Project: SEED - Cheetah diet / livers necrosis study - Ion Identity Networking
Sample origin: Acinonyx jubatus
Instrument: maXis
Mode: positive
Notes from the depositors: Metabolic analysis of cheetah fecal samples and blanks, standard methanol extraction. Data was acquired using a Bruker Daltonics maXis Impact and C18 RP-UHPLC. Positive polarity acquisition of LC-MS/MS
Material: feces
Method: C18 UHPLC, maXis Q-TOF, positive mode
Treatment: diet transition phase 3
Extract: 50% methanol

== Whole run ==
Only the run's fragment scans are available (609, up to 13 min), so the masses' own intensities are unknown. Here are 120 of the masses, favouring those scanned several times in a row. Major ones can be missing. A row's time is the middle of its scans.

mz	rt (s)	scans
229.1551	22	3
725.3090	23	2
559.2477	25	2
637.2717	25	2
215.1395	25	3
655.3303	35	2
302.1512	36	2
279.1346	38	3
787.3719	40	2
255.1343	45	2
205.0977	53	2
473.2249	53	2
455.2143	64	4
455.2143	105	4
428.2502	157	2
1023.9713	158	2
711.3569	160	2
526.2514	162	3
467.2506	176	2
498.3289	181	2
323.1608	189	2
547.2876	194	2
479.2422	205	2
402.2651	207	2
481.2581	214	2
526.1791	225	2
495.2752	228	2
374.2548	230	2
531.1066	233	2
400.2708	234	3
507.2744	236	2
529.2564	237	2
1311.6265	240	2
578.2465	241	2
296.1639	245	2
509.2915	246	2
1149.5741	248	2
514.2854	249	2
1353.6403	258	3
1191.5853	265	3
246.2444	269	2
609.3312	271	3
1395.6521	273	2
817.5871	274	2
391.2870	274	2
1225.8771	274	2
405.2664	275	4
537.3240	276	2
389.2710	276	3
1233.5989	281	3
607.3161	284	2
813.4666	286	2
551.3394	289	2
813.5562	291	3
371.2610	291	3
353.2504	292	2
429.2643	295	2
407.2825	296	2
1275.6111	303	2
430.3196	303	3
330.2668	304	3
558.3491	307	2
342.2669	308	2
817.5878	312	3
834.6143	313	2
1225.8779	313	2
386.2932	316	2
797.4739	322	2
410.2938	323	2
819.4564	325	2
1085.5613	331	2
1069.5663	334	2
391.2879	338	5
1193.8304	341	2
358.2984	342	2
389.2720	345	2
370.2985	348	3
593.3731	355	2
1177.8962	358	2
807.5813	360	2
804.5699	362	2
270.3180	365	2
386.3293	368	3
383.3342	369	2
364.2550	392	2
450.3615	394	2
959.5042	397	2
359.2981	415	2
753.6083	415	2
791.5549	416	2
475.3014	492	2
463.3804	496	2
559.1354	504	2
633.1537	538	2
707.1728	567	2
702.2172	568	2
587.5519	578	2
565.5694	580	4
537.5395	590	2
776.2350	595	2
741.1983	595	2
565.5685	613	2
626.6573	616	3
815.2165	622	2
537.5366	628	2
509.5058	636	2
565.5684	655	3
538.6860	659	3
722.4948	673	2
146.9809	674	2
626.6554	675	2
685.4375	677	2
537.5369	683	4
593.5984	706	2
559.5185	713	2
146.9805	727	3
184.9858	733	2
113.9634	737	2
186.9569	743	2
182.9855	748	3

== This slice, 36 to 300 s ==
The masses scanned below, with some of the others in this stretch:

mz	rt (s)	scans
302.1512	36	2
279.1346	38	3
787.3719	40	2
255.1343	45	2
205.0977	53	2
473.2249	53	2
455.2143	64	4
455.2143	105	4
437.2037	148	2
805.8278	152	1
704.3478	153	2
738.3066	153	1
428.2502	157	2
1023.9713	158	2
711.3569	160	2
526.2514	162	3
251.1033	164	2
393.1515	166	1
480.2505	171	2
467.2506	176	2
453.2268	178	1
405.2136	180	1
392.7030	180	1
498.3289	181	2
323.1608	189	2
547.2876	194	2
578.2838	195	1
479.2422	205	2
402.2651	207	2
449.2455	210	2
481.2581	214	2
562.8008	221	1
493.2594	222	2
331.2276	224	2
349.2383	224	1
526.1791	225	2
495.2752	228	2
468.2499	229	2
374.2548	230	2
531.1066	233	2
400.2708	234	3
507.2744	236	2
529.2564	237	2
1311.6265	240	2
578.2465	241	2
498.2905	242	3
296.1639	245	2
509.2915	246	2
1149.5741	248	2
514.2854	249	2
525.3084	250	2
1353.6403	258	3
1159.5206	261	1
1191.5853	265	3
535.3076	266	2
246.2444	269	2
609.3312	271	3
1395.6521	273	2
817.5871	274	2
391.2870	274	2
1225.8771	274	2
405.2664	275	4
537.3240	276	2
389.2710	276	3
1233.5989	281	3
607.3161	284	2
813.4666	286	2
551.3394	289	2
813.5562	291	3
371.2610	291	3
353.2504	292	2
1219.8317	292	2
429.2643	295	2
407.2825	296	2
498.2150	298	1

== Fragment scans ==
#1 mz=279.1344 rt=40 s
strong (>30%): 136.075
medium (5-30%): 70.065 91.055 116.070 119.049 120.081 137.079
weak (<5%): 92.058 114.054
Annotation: Assigned ions: 136.075 C8H10NO+, 119.049 C8H7O+, 116.070 C5H10NO2+, 114.054 C5H8NO2+, 91.055 C7H7+, 70.065 C4H8N+. tyrosyl-proline, C14H18N2O4, [M+H]+, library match (level 2). SMILES NC(Cc1ccc(O)cc1)C(=O)N1CCCC1C(=O)O. Class: Organic acids and derivatives / Carboxylic acids and derivatives.

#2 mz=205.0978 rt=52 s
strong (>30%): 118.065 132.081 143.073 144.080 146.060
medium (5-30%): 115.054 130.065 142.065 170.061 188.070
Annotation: Neutral formula C11H12N2O2 ([M+H]+); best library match Tryptophan, SMILES NC(Cc1c[nH]c2ccccc12)C(=O)O.

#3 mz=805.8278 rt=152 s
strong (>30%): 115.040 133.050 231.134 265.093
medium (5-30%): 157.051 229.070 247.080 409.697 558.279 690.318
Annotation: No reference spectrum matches. No formula scored well. By mass alone: 115.040 C5H7O3+.

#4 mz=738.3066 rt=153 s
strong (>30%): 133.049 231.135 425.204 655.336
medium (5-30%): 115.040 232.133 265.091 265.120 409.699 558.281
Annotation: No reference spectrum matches. No formula scored well.

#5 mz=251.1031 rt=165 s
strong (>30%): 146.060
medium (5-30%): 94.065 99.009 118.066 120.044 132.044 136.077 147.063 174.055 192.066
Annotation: Assigned ions: 174.055 C10H8NO2+, 146.060 C9H8NO+, 120.044 C7H6NO+. [M+H]+ of C12H14N2O4; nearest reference CC(=O)NC(CC(=O)c1ccccc1N)C(=O)O, or a close isomer.

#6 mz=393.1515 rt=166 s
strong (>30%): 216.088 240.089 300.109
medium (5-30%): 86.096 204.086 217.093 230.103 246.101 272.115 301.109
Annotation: Fragments: 300.109 C14H14N5O3+, 246.101 C11H12N5O2+, 86.096 C5H12N+. Tentatively COC(=O)NC(C(=O)OC)C(O)Cc1c(C)nc2n(C)c3nc[nH]c3c(=O)n12 (C16H20N6O6, [M+H]+). (p = 0.64).
Ranked candidates for C16H20N6O6 [M+H]+:
- COC(=O)NC(C(=O)OC)C(O)Cc1c(C)nc2n(C)c3nc[nH]c3c(=O)n12: 64%
- COC(=O)NC(CC(O)c1c(C)nc2n(C)c3nc[nH]c3c(=O)n12)C(=O)OC (in silico): 3%
- none of these: 33%

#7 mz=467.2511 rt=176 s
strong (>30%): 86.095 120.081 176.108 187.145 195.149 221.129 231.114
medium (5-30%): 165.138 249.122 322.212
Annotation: Peaks explained: 221.129 C12H17N2O2+, 187.145 C9H19N2O2+, 176.108 C11H14NO+, 120.081 C8H10N+. Ion C22H35N4O7+, likely [M+H]+ of C22H34N4O7; structure open. (p = 0.98). Likely class: Polypeptides.
Ranked candidates for C22H34N4O7 [M+H]+:
- CC(C)CC(NC(=O)C(NC(=O)C(N)Cc1ccccc1)C(C)O)C(=O)NC(CO)C(=O)O (in silico): 16%
- CCC(C)C(NC(=O)C(NC(=O)C(N)Cc1ccccc1)C(C)O)C(=O)NC(CO)C(=O)O (in silico): 7%
- none of these: 77%

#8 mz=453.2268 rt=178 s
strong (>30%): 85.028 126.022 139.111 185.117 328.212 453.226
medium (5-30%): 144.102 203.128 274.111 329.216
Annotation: Fragments: 328.212 C17H30NO5+, 126.022 C2H8NO3S+, 85.028 C4H5O2+. Ion C19H37N2O8S+, likely [M+H]+ of C19H36N2O8S; structure open. (p = 0.88).
Ranked candidates for C19H36N2O8S [M+H]+:
- C[N+](C)(C)CC(CC(=O)[O-])OC(=O)CCCCCCCCC(=O)NCCS(=O)(=O)O (in silico): 21%
- none of these: 79%

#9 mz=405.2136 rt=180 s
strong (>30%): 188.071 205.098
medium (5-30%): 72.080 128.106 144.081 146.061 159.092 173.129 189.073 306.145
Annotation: Fragments: 205.098 C11H13N2O2+, 188.071 C11H10NO2+. [M+H]+ of C20H28N4O5; probably CC(C)C(N)C(=O)NC(C(=O)NC(Cc1c[nH]c2ccccc12)C(=O)O)C(C)O or a near isomer. (p = 0.73) Likely class: Polypeptides.

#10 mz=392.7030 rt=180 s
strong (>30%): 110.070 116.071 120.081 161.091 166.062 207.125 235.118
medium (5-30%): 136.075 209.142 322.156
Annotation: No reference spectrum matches. No formula scored well. By mass alone: 116.071 C5H10NO2+.

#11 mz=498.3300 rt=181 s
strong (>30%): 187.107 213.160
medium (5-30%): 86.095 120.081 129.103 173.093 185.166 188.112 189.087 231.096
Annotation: Ion C24H44N5O6+, likely [M+H]+ of C24H43N5O6; structure open. (p = 0.90) Likely class: Polypeptides.

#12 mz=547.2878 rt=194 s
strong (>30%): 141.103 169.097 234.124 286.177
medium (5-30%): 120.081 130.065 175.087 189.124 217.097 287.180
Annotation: Assigned ions: 286.177 C13H24N3O4+, 234.124 C12H16N3O2+, 169.097 C8H13N2O2+, 141.103 C7H13N2O+. Ion C26H39N6O7+, likely [M+H]+ of C26H38N6O7; structure open. (p = 0.99). Likely class: Polypeptides.
Ranked candidates for C26H38N6O7 [M+H]+:
- CC(NC(=O)C1CCCN1C(=O)C(Cc1ccccc1)NC(=O)C(N)CC(N)=O)C(=O)NC(C(=O)O)C(C)C (in silico): 23%
- none of these: 77%

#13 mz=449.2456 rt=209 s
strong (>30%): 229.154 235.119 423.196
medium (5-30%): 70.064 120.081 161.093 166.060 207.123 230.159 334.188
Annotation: Likely magnesium adduct ion: MgC17H37N4O8+. (p = 0.81)

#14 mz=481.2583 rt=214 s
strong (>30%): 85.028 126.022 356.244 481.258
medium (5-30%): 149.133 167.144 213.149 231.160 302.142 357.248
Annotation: Fragment formulas: 356.244 C19H34NO5+, 231.160 C12H23O4+, 126.022 C2H8NO3S+, 85.028 C4H5O2+. Ion C21H41N2O8S+, likely [M+H]+ of C21H40N2O8S; structure open. (p = 0.96). Likely class: Fatty Acyls.
Ranked candidates for C21H40N2O8S [M+H]+:
- C[N+](C)(C)CC(CC(=O)[O-])OC(=O)CCCCCCCCCCC(=O)NCCS(=O)(=O)O (in silico): 22%
- none of these: 78%

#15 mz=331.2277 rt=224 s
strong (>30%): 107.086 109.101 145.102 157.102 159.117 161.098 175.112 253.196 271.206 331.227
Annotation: Assigned ions: 271.206 C19H27O+, 253.196 C19H25+, 109.101 C8H13+. The ion is C21H31O3+. (p = 1.00).
Ranked candidates for C21H30O3 [M+H]+:
- Dehydroepiandrosterone acetate, CC(=O)OC1CCC2(C)C(=CCC3C4CCC(=O)C4(C)CCC32)C1: 11%
- 16,17-Epoxypregnenolone, CC(=O)C12OC1CC1C3CC=C4CC(O)CCC4(C)C3CCC12C: 9%
- CC(=O)OC1=CCC2C3CC=C4CC(O)CCC4(C)C3CCC12C: 3%
- none of these: 77%

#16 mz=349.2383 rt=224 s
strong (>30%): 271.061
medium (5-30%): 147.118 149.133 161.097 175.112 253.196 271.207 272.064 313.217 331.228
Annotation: Assigned product ions: 331.228 C21H31O3+, 271.207 C19H27O+, 253.196 C19H25+, 161.097 C11H13O+. Ion C21H33O4+, likely [M+H]+ of C21H32O4; structure open. Much of the strong signal is not assigned to this ion.

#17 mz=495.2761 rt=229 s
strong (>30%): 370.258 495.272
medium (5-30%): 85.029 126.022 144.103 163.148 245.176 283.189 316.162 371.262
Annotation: Fragment formulas: 370.258 C20H36NO5+, 316.162 C15H26NO4S+, 245.176 C13H25O4+, 144.103 C7H14NO2+, 126.022 C2H8NO3S+, 85.029 C4H5O2+. Ion C22H43N2O8S+, likely [M+H]+ of C22H42N2O8S; structure open. (p = 0.86).
Ranked candidates for C22H42N2O8S [M+H]+:
- C[N+](C)(C)CC(CC(=O)[O-])OC(=O)CCCCCCCCCCCC(=O)NCCS(=O)(=O)O (in silico): 21%
- none of these: 79%

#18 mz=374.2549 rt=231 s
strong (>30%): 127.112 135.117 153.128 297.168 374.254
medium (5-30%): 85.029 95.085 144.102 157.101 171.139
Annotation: Ion C19H36NO6+, likely [M+H]+ of C19H35NO6; structure open. (p = 0.78).
Ranked candidates for C19H35NO6 [M+H]+:
- CCCCCC(O)C1CCC(CC(=O)OC(CC(=O)[O-])C[N+](C)(C)C)O1 (in silico): 12%
- none of these: 88%

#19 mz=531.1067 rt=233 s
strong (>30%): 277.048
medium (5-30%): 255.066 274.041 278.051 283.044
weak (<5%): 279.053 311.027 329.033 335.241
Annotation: The ion is C30H20NaO8+. (p = 0.99)

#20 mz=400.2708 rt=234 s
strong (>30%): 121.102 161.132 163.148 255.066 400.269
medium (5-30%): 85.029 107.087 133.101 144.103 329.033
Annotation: Assigned product ions: 163.148 C12H19+, 161.132 C12H17+, 133.101 C10H13+, 121.102 C9H13+. Level 3: CAR 14:2;O2 | C21H37NO6 | [M+H]+.

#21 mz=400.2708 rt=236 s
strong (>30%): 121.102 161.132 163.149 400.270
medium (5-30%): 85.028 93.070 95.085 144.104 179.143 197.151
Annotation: Assigned ions: 161.132 C12H17+, 121.102 C9H13+. Ion C21H38NO6+, likely [M+H]+ of C21H37NO6; structure open. (p = 0.71)

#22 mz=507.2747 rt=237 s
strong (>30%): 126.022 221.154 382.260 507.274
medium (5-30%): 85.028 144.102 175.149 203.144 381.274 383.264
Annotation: Peaks explained: 221.154 C14H21O2+, 126.022 C2H8NO3S+. Tentative composition C23H43N2O8S+. (p = 0.51)

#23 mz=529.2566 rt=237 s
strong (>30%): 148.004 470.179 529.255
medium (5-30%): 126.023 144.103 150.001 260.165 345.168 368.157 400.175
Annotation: Tentative composition C23H42N2NaO8S+. (p = 0.65)

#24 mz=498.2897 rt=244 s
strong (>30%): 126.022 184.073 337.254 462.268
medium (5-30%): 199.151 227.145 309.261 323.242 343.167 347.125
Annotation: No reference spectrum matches. No formula scored well. Losses from the precursor: 2 H2O to 462.268.

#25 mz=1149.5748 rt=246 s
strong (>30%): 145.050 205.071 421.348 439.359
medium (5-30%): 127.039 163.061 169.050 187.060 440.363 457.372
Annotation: Assigned ions: 439.359 C30H47O2+, 205.071 C8H13O6+, 145.050 C6H9O4+. Tentatively CC(=O)OC1C(OC2OC(C)C(O)C(O)C2O)C(C)(C)CC2C3=CCC4C5(C)CCC(OC6OC(C(=O)O)C(O)C(OC7OC(CO)C(O)C7O)C6OC6OC(CO)C(O)C(O)C6O)C(C)(C)C5CCC4(C)C3(C)CC(O)C21CO or a related isomer (C55H88O25, [M+H]+). (p = 0.51)

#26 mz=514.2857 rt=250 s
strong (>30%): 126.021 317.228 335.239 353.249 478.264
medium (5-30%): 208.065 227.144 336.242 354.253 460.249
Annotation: Fragment formulas: 478.264 C26H40NO5S+, 353.249 C24H33O2+, 317.228 C24H29+, 227.144 C16H19O+, 208.065 C7H14NO4S+, 126.021 C2H8NO3S+. Tentatively 7-oxo-taurodeoxycholate, CC(CCC(=O)NCCS(=O)(=O)O)C1CCC2C3C(=O)CC4CC(O)CCC4(C)C3CC(O)C12C (C26H43NO7S, [M+H]+). (p = 0.69). Likely class: Steroids and steroid derivatives.
Ranked candidates for C26H43NO7S [M+H]+:
- 7-oxo-taurodeoxycholate, CC(CCC(=O)NCCS(=O)(=O)O)C1CCC2C3C(=O)CC4CC(O)CCC4(C)C3CC(O)C12C: 69%
- none of these: 31%

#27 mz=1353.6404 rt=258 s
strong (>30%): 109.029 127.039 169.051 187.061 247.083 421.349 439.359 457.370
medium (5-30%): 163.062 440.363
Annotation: Assigned product ions: 457.370 C30H49O3+, 439.359 C30H47O2+, 421.349 C30H45O+, 247.083 C10H15O7+, 187.061 C8H11O5+, 169.051 C8H9O4+. Ion C63H101O31+, likely [M+H]+ of C63H100O31; structure open. (p = 0.89). Likely class: Organooxygen compounds.
Ranked candidates for C63H100O31 [M+H]+:
- CC(=O)OCC1OC(OC2C(O)COC(OC3C(O)C(C)(C)CC4C5=CCC6C7(C)CCC(OC8OC(C(=O)O)C(O)C(O)C8OC8OC(CO)C(O)C(O)C8OC8OC(CO)C(O)C(O)C8O)C(C)(CO)C7CCC6(C)C5(C)CCC43C)C2O)C(O)C(O)C1OC(C)=O (in silico): 7%
- CC(=O)OCC1OC(OC2C(O)COC(OC3C(O)C(C)(C)CC4C5=CCC6C7(C)CCC(OC8OC(C(=O)O)C(O)C(O)C8OC8OC(CO)C(O)C(O)C8OC8OC(CO)C(O)C(O)C8O)C(C)(CO)C7CCC6(C)C5(C)CCC43C)C2O)C(O)C(OC(C)=O)C1O (in silico): 5%
- none of these: 88%

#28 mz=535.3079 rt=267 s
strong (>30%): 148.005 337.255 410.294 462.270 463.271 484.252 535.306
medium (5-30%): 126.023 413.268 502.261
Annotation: Ion C25H47N2O8S+, likely [M+H]+ of C25H46N2O8S; structure open. A better scan would help confirm this. (p = 0.76).
Ranked candidates for C25H46N2O8S [M+H]+:
- C[N+](C)(C)CC(CC(=O)[O-])OC(=O)CCCCCCCC=CCCCCCC(=O)NCCS(=O)(=O)O (in silico): 16%
- none of these: 84%

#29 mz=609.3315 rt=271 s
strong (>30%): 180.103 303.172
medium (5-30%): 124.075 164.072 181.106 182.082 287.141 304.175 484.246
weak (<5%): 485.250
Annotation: Fragments: 303.172 C17H23N2O3+, 182.082 C9H12NO3+, 180.103 C10H14NO2+, 124.075 C7H10NO+. Ion C33H45N4O7+, likely [M+H]+ of C33H44N4O7; structure open. (p = 0.87) Likely class: Tetrapyrroles and derivatives.

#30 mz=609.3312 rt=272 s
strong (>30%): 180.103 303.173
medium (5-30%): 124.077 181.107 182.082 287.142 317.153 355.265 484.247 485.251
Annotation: Fragment formulas: 355.265 C24H35O2+, 182.082 C9H12NO3+, 180.103 C10H14NO2+, 124.077 C7H10NO+. Ion C33H45N4O7+, likely [M+H]+ of C33H44N4O7; structure open. (p = 0.85) Likely class: Tetrapyrroles and derivatives.

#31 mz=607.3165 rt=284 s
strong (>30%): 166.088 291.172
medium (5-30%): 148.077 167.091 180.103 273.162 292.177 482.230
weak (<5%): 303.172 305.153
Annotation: Assigned ions: 291.172 C16H23N2O3+, 273.162 C16H21N2O2+, 166.088 C9H12NO2+, 148.077 C9H10NO+. Ion C33H43N4O7+, likely [M+H]+ of C33H42N4O7; structure open. (p = 0.73)

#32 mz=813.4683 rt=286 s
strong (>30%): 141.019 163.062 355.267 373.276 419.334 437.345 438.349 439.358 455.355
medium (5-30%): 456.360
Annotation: Fragment formulas: 455.355 C30H47O3+, 355.267 C24H35O2+, 163.062 C6H11O5+. Tentatively Kudzusaponin SA1, CC1(C)CC2C3=CCC4C5(C)CCC(OC6OC(C(=O)O)C(O)C(O)C6OC6OC(CO)C(O)C(O)C6O)C(C)(CO)C5CCC4(C)C3(C)CCC2(C)C(O)C1O or a related isomer (C42H68O15, [M+H]+). (p = 0.50).
Ranked candidates for C42H68O15 [M+H]+:
- Kudzusaponin SA1, CC1(C)CC2C3=CCC4C5(C)CCC(OC6OC(C(=O)O)C(O)C(O)C6OC6OC(CO)C(O)C(O)C6O)C(C)(CO)C5CCC4(C)C3(C)CCC2(C)C(O)C1O: 13%
- CC1(CO)CCC2(CO)C(O)CC3(C)C(=CCC4C5(C)CCC(OC6OC(C(=O)O)C(O)C(OC7OC(CO)C(O)C(O)C7O)C6O)C(C)(C)C5CCC43C)C2C1: 8%
- none of these: 79%

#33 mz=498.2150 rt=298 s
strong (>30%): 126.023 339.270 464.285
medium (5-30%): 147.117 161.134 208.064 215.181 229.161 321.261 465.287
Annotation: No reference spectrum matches. No formula scored well. By mass alone: 161.134 C12H17+.

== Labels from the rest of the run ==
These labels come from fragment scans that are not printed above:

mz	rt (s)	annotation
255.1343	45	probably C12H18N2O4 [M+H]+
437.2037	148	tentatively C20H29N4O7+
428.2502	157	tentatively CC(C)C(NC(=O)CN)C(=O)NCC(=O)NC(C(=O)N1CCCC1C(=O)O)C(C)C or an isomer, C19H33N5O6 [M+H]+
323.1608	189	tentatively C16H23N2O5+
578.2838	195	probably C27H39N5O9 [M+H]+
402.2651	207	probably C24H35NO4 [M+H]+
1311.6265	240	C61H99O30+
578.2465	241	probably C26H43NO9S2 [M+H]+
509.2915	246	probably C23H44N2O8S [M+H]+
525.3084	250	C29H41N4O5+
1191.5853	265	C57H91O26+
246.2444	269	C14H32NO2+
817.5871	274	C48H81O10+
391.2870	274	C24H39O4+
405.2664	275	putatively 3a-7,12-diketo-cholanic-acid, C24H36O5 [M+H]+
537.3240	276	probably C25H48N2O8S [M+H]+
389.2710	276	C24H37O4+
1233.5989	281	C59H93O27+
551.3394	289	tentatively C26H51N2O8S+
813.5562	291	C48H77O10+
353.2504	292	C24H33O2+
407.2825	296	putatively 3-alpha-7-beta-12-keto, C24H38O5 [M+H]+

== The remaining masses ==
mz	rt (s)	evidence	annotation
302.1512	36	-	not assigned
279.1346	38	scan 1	putatively tyrosyl-proline, C14H18N2O4 [M+H]+
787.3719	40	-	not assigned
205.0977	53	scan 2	putatively Tryptophan, C11H12N2O2 [M+H]+
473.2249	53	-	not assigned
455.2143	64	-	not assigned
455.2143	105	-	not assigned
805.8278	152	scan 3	not assigned
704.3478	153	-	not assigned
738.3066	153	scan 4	not assigned
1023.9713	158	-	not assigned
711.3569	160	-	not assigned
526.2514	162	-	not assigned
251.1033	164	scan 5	tentatively CC(=O)NC(CC(=O)c1ccccc1N)C(=O)O or an isomer, C12H14N2O4 [M+H]+
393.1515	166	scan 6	tentatively COC(=O)NC(C(=O)OC)C(O)Cc1c(C)nc2n(C)c3nc[nH]c3c(=O)n12, C16H20N6O6 [M+H]+
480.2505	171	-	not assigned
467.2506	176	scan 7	probably C22H34N4O7 [M+H]+
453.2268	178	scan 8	probably C19H36N2O8S [M+H]+
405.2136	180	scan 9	likely CC(C)C(N)C(=O)NC(C(=O)NC(Cc1c[nH]c2ccccc12)C(=O)O)C(C)O or an isomer, C20H28N4O5 [M+H]+
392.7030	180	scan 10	not assigned
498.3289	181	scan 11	probably C24H43N5O6 [M+H]+
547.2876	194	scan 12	probably C26H38N6O7 [M+H]+
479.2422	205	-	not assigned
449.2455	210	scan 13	probably a magnesium adduct ion
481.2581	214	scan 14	probably C21H40N2O8S [M+H]+
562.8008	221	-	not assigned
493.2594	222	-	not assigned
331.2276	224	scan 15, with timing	probably [M+H-H2O]+ of the molecule that gives 349.2383 (C21H32O4)
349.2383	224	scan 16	probably C21H32O4 [M+H]+ (the spectrum may be mixed)
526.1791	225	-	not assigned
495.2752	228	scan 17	probably C22H42N2O8S [M+H]+
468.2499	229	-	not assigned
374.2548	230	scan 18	probably C19H35NO6 [M+H]+
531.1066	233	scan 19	C30H20NaO8+
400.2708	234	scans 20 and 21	CAR 14:2;O2, C21H37NO6 [M+H]+
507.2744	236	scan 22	tentatively C23H43N2O8S+
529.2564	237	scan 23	tentatively C23H42N2NaO8S+
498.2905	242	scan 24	not assigned
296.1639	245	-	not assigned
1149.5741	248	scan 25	tentatively CC(=O)OC1C(OC2OC(C)C(O)C(O)C2O)C(C)(C)CC2C3=CCC4C5(C)CCC(OC6OC(C(=O)O)C(O)C(OC7OC(CO)C(O)C7O)C6OC6OC(CO)C(O)C(O)C6O)C(C)(C)C5CCC4(C)C3(C)CC(O)C21CO or an isomer, C55H88O25 [M+H]+
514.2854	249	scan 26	tentatively 7-oxo-taurodeoxycholate, C26H43NO7S [M+H]+
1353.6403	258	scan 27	probably C63H100O31 [M+H]+
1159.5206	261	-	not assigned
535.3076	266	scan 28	probably C25H46N2O8S [M+H]+
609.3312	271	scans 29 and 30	probably C33H44N4O7 [M+H]+
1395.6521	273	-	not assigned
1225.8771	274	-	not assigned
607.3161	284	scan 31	probably C33H42N4O7 [M+H]+
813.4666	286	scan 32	tentatively Kudzusaponin SA1 or an isomer, C42H68O15 [M+H]+
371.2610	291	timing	probably [M+H-2H2O]+ of the molecule that gives 407.2825 (putatively 3-alpha-7-beta-12-keto)
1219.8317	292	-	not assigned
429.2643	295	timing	probably [M+Na]+ of the molecule that gives 407.2825 (putatively 3-alpha-7-beta-12-keto)
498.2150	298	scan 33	not assigned

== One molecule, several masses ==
- At 224 s, 2 masses probably come from one molecule, C21H32O4: 349.2383 [M+H]+ and 331.2276 [M+H-H2O]+.
- At 296 s, 3 masses probably come from one molecule, putatively 3-alpha-7-beta-12-keto (C24H38O5): 407.2825 [M+H]+, 429.2643 [M+Na]+ and 371.2610 [M+H-2H2O]+.